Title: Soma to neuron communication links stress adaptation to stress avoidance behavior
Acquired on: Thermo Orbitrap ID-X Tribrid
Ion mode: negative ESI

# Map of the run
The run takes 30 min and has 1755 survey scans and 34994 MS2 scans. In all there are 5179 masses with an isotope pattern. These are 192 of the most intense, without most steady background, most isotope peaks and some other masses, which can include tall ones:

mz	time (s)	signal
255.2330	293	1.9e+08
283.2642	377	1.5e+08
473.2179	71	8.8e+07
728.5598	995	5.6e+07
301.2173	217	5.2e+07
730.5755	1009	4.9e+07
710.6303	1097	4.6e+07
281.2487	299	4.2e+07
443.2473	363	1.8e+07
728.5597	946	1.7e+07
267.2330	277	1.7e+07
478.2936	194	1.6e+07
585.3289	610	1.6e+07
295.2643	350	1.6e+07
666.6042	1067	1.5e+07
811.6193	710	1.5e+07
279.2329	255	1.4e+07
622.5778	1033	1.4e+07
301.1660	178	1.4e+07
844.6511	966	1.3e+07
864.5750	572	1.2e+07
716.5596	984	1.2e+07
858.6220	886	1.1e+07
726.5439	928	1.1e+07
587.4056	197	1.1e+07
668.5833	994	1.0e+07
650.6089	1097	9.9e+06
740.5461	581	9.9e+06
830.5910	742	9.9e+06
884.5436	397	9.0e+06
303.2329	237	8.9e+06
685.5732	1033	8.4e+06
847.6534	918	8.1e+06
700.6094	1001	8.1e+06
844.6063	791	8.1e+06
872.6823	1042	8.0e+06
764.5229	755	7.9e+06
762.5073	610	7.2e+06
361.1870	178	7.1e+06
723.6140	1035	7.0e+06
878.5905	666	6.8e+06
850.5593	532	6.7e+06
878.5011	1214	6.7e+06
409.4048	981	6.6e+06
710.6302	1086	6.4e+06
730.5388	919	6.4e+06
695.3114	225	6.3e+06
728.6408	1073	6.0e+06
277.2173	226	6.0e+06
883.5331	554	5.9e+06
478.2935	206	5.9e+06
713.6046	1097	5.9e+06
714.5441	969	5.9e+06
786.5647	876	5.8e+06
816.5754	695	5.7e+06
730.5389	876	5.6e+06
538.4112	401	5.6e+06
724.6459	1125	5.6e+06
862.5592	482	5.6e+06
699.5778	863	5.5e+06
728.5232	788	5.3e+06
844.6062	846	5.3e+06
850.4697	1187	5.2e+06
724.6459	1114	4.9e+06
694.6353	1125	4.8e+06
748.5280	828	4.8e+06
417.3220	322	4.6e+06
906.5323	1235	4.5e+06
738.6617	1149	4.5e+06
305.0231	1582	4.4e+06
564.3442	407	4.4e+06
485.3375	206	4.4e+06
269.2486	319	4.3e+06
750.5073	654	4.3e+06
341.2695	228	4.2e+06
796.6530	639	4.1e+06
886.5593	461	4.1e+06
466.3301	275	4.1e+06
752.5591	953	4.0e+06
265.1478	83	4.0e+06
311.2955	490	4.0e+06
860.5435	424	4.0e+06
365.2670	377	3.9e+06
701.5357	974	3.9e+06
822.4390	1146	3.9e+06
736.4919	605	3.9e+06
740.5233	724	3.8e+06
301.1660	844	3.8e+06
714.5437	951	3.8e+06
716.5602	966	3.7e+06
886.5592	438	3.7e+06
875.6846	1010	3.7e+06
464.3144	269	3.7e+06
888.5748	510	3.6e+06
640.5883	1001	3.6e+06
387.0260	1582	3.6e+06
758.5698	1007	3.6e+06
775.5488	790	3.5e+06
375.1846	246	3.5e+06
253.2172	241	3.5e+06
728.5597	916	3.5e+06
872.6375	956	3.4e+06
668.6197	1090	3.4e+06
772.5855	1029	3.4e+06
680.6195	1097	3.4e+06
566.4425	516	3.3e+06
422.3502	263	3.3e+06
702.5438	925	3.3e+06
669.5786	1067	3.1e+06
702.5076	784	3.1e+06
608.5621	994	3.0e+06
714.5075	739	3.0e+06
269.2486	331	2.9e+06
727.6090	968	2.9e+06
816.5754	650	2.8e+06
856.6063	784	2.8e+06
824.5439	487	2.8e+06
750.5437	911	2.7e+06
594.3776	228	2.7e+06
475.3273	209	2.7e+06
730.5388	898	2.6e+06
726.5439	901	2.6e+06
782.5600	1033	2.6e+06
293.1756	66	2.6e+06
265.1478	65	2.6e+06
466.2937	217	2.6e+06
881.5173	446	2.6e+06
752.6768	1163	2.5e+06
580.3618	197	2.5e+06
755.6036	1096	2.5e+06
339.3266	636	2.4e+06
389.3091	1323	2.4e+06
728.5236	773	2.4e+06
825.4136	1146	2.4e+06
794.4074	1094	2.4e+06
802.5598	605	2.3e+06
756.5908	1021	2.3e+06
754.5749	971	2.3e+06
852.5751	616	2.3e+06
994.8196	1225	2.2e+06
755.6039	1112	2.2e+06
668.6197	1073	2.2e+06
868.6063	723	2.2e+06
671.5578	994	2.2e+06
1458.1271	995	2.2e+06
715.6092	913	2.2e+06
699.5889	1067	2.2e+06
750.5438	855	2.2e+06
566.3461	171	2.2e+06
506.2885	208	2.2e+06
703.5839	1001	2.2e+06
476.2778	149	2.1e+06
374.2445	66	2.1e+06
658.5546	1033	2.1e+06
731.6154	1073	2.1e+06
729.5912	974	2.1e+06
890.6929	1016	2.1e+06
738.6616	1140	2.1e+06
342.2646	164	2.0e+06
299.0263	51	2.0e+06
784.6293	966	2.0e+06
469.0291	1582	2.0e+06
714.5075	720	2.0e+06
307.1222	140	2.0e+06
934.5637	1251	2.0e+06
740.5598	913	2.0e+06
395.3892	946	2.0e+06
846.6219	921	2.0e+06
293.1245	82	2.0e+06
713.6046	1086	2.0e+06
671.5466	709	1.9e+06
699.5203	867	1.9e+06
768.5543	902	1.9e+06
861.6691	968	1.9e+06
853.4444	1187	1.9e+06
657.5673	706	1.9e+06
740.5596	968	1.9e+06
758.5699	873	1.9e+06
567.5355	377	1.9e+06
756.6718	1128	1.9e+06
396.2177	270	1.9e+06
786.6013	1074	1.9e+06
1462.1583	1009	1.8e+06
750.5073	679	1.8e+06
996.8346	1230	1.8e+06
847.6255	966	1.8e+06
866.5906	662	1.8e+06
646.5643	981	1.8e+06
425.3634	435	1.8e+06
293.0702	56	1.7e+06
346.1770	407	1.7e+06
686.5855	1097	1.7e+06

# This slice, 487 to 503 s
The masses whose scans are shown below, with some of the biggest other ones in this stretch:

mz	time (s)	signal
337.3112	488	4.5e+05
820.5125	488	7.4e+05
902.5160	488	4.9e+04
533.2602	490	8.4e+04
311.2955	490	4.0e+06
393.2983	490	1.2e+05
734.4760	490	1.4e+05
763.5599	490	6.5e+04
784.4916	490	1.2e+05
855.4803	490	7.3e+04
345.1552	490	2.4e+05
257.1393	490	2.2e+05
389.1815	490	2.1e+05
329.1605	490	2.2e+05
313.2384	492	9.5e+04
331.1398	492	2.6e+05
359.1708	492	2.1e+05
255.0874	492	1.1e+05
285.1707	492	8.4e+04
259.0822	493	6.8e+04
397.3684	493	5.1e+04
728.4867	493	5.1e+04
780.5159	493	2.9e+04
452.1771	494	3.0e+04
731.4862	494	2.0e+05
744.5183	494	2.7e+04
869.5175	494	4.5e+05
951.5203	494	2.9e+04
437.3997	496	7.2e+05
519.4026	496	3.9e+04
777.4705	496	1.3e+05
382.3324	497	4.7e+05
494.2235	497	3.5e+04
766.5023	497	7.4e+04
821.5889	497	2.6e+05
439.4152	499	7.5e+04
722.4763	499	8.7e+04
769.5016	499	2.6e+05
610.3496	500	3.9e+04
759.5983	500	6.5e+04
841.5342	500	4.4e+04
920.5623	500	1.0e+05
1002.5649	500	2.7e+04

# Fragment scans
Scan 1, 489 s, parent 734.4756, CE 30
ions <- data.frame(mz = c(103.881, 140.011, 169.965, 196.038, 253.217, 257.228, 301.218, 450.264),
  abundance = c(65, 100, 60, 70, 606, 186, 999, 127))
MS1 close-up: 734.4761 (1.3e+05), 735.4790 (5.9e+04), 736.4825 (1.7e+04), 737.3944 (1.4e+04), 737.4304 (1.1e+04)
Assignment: Lipid: PE 16:1_20:5 (C41H70NO8P, [M-H]-).
Fragment ions: 140.011 C2H7NO4P-; 196.038 C5H11NO5P-; 253.217 C16H29O2-; 257.228 C19H29-; 301.218 C20H29O2-

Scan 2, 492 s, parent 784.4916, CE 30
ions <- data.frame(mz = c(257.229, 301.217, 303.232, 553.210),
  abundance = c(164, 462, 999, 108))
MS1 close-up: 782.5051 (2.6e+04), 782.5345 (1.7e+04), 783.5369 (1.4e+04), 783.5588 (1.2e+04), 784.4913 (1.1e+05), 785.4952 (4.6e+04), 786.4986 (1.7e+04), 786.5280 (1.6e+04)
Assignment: A weak lead: PE 40:9, C45H72NO8P, [M-H]-. Estimated probability 0.51.
Fragment ions: 301.217 C20H29O2-; 303.232 C20H31O2-

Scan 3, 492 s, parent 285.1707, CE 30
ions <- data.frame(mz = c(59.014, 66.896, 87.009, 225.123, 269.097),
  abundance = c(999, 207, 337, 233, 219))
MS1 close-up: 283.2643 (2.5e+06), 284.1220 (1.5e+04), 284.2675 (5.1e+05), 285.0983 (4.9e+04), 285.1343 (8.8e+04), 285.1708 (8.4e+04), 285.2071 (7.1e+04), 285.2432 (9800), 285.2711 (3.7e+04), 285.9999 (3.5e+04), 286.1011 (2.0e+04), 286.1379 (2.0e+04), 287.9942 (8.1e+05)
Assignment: Composition C15H25O5-; not identified further. Estimated probability 0.92.
Fragment ions: 59.014 C2H3O2-; 87.009 C3H3O3- (C12H22O2 lost)

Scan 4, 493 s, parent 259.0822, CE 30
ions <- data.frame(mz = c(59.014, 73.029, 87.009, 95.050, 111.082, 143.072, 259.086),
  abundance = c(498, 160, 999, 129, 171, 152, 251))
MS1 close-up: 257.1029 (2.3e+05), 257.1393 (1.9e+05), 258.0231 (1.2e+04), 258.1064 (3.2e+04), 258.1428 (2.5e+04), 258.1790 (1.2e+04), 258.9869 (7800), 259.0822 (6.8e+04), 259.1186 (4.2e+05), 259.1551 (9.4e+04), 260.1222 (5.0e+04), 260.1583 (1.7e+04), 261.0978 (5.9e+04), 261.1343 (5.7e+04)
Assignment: Composition C11H15O7-; not identified further. Estimated probability 0.99.
Fragment ions: 59.014 C2H3O2-; 73.029 C3H5O2- (C8H10O5 lost); 87.009 C3H3O3- (C8H12O4 lost); 95.050 C6H7O- (C5H8O6 lost); 111.082 C7H11O- (C4H4O6 lost); 143.072 C7H11O3- (C4H4O4 lost)

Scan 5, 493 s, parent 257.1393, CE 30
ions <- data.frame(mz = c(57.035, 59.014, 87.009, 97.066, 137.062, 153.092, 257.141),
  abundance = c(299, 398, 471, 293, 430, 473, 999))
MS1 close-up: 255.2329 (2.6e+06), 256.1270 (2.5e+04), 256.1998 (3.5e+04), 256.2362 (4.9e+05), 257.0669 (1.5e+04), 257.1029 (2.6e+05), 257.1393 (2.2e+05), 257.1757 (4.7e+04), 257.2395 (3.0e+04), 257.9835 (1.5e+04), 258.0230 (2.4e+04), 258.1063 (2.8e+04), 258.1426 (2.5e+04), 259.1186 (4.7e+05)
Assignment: Composition C13H21O5-; not identified further. Estimated probability 1.00.
Fragment ions: 57.035 C3H5O-; 59.014 C2H3O2- (C11H18O3 lost); 87.009 C3H3O3- (C10H18O2 lost); 97.066 C6H9O- (C7H12O4 lost); 137.062 C8H9O2- (C5H12O3 lost); 153.092 C9H13O2- (C4H8O3 lost); 257.141 precursor

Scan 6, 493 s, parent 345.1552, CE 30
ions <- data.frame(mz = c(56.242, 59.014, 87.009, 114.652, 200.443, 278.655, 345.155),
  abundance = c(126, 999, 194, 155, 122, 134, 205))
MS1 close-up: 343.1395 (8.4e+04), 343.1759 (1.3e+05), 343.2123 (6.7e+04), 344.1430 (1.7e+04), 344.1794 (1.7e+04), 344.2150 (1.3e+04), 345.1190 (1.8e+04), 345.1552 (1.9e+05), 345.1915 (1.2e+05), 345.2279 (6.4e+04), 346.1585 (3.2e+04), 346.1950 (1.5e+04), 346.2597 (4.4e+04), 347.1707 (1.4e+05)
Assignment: Composition C16H25O8-; not identified further. A better scan would help confirm this. Estimated probability 0.96. The spectrum may be mixed.
Fragment ions: 59.014 C2H3O2-; 87.009 C3H3O3-; 345.155 precursor

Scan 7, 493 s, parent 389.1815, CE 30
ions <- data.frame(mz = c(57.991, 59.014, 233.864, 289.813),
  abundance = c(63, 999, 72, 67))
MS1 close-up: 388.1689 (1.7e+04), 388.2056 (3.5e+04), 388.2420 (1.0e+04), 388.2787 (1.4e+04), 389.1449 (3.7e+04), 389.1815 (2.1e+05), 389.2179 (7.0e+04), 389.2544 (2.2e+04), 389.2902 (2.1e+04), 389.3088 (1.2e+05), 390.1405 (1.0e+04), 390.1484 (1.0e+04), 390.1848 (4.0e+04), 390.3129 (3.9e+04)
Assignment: Composition C18H29O9-; not identified further. Estimated probability 0.91.
Fragment ions: 59.014 C2H3O2-

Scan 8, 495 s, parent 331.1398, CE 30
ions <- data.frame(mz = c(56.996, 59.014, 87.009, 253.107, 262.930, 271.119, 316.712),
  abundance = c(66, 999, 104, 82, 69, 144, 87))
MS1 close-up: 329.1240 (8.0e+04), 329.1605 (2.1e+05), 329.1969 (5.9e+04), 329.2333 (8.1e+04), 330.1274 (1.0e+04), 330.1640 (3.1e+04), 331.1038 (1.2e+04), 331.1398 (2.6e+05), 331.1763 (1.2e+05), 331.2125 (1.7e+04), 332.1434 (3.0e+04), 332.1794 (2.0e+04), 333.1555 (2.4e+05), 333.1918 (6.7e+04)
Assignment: Composition C15H23O8-; not identified further. Estimated probability 0.99.
Fragment ions: 59.014 C2H3O2-; 87.009 C3H3O3-; 253.107 C13H17O5- (C2H6O3 lost); 271.119 C13H19O6- (C2H4O2 lost)

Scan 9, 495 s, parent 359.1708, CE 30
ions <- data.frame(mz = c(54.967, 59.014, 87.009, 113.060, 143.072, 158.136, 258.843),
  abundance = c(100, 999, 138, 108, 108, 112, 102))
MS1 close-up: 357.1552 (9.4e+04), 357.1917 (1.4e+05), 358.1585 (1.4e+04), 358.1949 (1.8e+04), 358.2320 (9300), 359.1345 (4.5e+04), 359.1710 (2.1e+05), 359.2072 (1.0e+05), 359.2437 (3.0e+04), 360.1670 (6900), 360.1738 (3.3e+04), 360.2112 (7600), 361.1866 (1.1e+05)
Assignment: Composition C17H27O8-; not identified further. Estimated probability 0.98.
Fragment ions: 59.014 C2H3O2-; 87.009 C3H3O3-; 113.060 C6H9O2-; 143.072 C7H11O3-

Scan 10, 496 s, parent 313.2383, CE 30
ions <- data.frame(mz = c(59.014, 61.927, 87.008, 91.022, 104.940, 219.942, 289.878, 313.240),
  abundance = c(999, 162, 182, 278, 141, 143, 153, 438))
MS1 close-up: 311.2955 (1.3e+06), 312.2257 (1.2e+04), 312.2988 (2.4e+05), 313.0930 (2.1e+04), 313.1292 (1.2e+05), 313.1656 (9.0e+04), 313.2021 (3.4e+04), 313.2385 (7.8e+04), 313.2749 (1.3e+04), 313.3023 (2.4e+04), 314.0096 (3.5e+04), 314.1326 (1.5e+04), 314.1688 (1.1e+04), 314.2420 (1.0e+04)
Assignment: Composition C18H33O4-; not identified further. A better scan would help confirm this. Estimated probability 0.95. The spectrum may be mixed.
Fragment ions: 59.014 C2H3O2-; 87.008 C3H3O3-; 313.240 precursor

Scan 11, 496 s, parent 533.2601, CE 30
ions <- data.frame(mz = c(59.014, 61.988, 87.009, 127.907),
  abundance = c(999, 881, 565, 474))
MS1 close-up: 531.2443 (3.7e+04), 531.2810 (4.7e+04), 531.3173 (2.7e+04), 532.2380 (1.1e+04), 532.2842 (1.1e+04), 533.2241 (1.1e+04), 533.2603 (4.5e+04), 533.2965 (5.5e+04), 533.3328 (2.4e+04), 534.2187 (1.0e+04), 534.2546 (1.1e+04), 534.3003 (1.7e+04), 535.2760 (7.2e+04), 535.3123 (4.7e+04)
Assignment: Best ion formula, uncertain: C25H41O12-. This ion alone may not settle the call. Estimated probability 0.83. The spectrum may be mixed.
Fragment ions: 59.014 C2H3O2-; 87.009 C3H3O3-

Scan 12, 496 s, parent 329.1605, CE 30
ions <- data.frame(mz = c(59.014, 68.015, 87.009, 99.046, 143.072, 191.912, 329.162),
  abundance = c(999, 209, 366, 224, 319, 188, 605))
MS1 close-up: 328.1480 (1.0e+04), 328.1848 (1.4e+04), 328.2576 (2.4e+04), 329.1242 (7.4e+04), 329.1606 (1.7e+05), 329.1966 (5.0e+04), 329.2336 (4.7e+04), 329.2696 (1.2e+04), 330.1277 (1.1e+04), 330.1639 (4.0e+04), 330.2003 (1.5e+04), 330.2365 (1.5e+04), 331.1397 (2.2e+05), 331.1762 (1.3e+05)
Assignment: Composition C16H25O7-; not identified further. A better scan would help confirm this. Estimated probability 0.94. The spectrum may be mixed.
Fragment ions: 59.014 C2H3O2-; 87.009 C3H3O3-; 99.046 C5H7O2-; 143.072 C7H11O3- (C9H14O4 lost); 329.162 precursor

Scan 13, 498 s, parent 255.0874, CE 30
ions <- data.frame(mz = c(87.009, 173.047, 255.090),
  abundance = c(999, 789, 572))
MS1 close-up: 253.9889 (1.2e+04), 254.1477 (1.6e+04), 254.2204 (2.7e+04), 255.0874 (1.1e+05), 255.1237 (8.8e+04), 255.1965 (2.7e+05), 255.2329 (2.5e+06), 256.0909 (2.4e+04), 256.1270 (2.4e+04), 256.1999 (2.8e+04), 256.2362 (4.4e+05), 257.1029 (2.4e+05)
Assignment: Composition C12H15O6-; not identified further. Estimated probability 0.97.
Fragment ions: 87.009 C3H3O3- (C9H12O3 lost); 255.090 precursor

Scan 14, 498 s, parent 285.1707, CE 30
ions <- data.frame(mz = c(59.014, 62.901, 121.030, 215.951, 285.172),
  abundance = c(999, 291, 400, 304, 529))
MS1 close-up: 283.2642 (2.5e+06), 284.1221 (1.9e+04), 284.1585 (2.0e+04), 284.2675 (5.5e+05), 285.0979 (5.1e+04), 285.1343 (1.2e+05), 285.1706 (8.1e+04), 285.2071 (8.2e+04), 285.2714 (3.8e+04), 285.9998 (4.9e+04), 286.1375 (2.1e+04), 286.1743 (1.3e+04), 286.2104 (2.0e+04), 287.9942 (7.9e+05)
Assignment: Composition C15H25O5-; not identified further. Estimated probability 0.90.
Fragment ions: 59.014 C2H3O2-; 121.030 C7H5O2-; 285.172 precursor

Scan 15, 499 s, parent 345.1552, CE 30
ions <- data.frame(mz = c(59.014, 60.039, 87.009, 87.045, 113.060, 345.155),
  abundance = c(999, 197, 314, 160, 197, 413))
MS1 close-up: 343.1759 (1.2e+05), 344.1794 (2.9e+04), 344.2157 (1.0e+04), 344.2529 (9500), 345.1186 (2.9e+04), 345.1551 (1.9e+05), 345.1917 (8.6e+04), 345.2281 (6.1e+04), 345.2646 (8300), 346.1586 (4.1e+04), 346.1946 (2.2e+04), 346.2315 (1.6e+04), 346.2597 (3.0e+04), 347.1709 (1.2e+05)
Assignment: Composition C16H25O8-; not identified further. Estimated probability 0.98.
Fragment ions: 59.014 C2H3O2-; 87.009 C3H3O3-; 87.045 C4H7O2-; 113.060 C6H9O2-; 345.155 precursor

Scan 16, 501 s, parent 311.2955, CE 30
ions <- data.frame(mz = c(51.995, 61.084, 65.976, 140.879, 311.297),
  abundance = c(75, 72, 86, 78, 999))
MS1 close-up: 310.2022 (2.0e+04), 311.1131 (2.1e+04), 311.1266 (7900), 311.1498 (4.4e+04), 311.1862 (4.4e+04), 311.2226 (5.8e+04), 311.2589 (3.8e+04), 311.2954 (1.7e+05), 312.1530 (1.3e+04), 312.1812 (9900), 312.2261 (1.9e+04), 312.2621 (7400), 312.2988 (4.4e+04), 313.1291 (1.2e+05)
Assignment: Best ion formula, uncertain: C20H39O2-. A better scan would help confirm this. The spectrum may be mixed.

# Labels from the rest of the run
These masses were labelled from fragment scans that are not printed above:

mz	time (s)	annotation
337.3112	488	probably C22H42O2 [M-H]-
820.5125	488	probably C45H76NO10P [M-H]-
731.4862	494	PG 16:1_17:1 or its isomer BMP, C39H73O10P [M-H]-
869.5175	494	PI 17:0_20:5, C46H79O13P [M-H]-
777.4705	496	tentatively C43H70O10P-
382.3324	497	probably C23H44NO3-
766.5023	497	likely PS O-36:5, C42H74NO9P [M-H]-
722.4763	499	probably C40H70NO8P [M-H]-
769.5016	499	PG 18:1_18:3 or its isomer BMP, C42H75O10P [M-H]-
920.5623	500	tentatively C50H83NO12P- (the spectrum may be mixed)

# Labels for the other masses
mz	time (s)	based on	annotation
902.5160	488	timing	probably [M-H+CH3COONa]- of the molecule that gives 820.5125 (C45H76NO10P)
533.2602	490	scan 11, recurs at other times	tentatively C25H41O12- (the spectrum may be mixed) (perhaps background, or a peak's tail)
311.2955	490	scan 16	tentatively C20H39O2- (the spectrum may be mixed)
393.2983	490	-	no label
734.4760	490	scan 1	PE 16:1_20:5, C41H70NO8P [M-H]-
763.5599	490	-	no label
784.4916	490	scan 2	tentatively PE 40:9, C45H72NO8P [M-H]-
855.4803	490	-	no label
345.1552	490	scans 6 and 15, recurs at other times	probably C16H25O8- (the spectrum may be mixed) (perhaps background, or a peak's tail)
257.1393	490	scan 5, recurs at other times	C13H21O5- (perhaps background, or a peak's tail)
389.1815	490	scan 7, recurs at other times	C18H29O9- (perhaps background, or a peak's tail)
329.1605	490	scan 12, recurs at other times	probably C16H25O7- (the spectrum may be mixed) (perhaps background, or a peak's tail)
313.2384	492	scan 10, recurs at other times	probably C18H33O4- (the spectrum may be mixed) (perhaps background, or a peak's tail)
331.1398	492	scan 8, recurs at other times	C15H23O8- (perhaps background, or a peak's tail)
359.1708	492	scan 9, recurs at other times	C17H27O8- (perhaps background, or a peak's tail)
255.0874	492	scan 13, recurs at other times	C12H15O6- (perhaps background, or a peak's tail)
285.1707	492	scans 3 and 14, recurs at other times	C15H25O5- (perhaps background, or a peak's tail)
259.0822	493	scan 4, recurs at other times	C11H15O7- (perhaps background, or a peak's tail)
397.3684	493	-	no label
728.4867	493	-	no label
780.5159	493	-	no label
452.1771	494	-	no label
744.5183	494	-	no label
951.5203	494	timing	probably [M-H+CH3COONa]- of the molecule that gives 869.5175 (PI 17:0_20:5)
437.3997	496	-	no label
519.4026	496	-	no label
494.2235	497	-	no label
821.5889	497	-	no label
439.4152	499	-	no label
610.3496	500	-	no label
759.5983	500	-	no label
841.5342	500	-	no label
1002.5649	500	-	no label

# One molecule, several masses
- At 488 s, 2 masses probably come from one molecule, C45H76NO10P: 820.5125 [M-H]- and 902.5160 [M-H+CH3COONa]-.
- At 494 s, 2 masses probably come from one molecule, PI 17:0_20:5 (C46H79O13P): 869.5175 [M-H]- and 951.5203 [M-H+CH3COONa]-.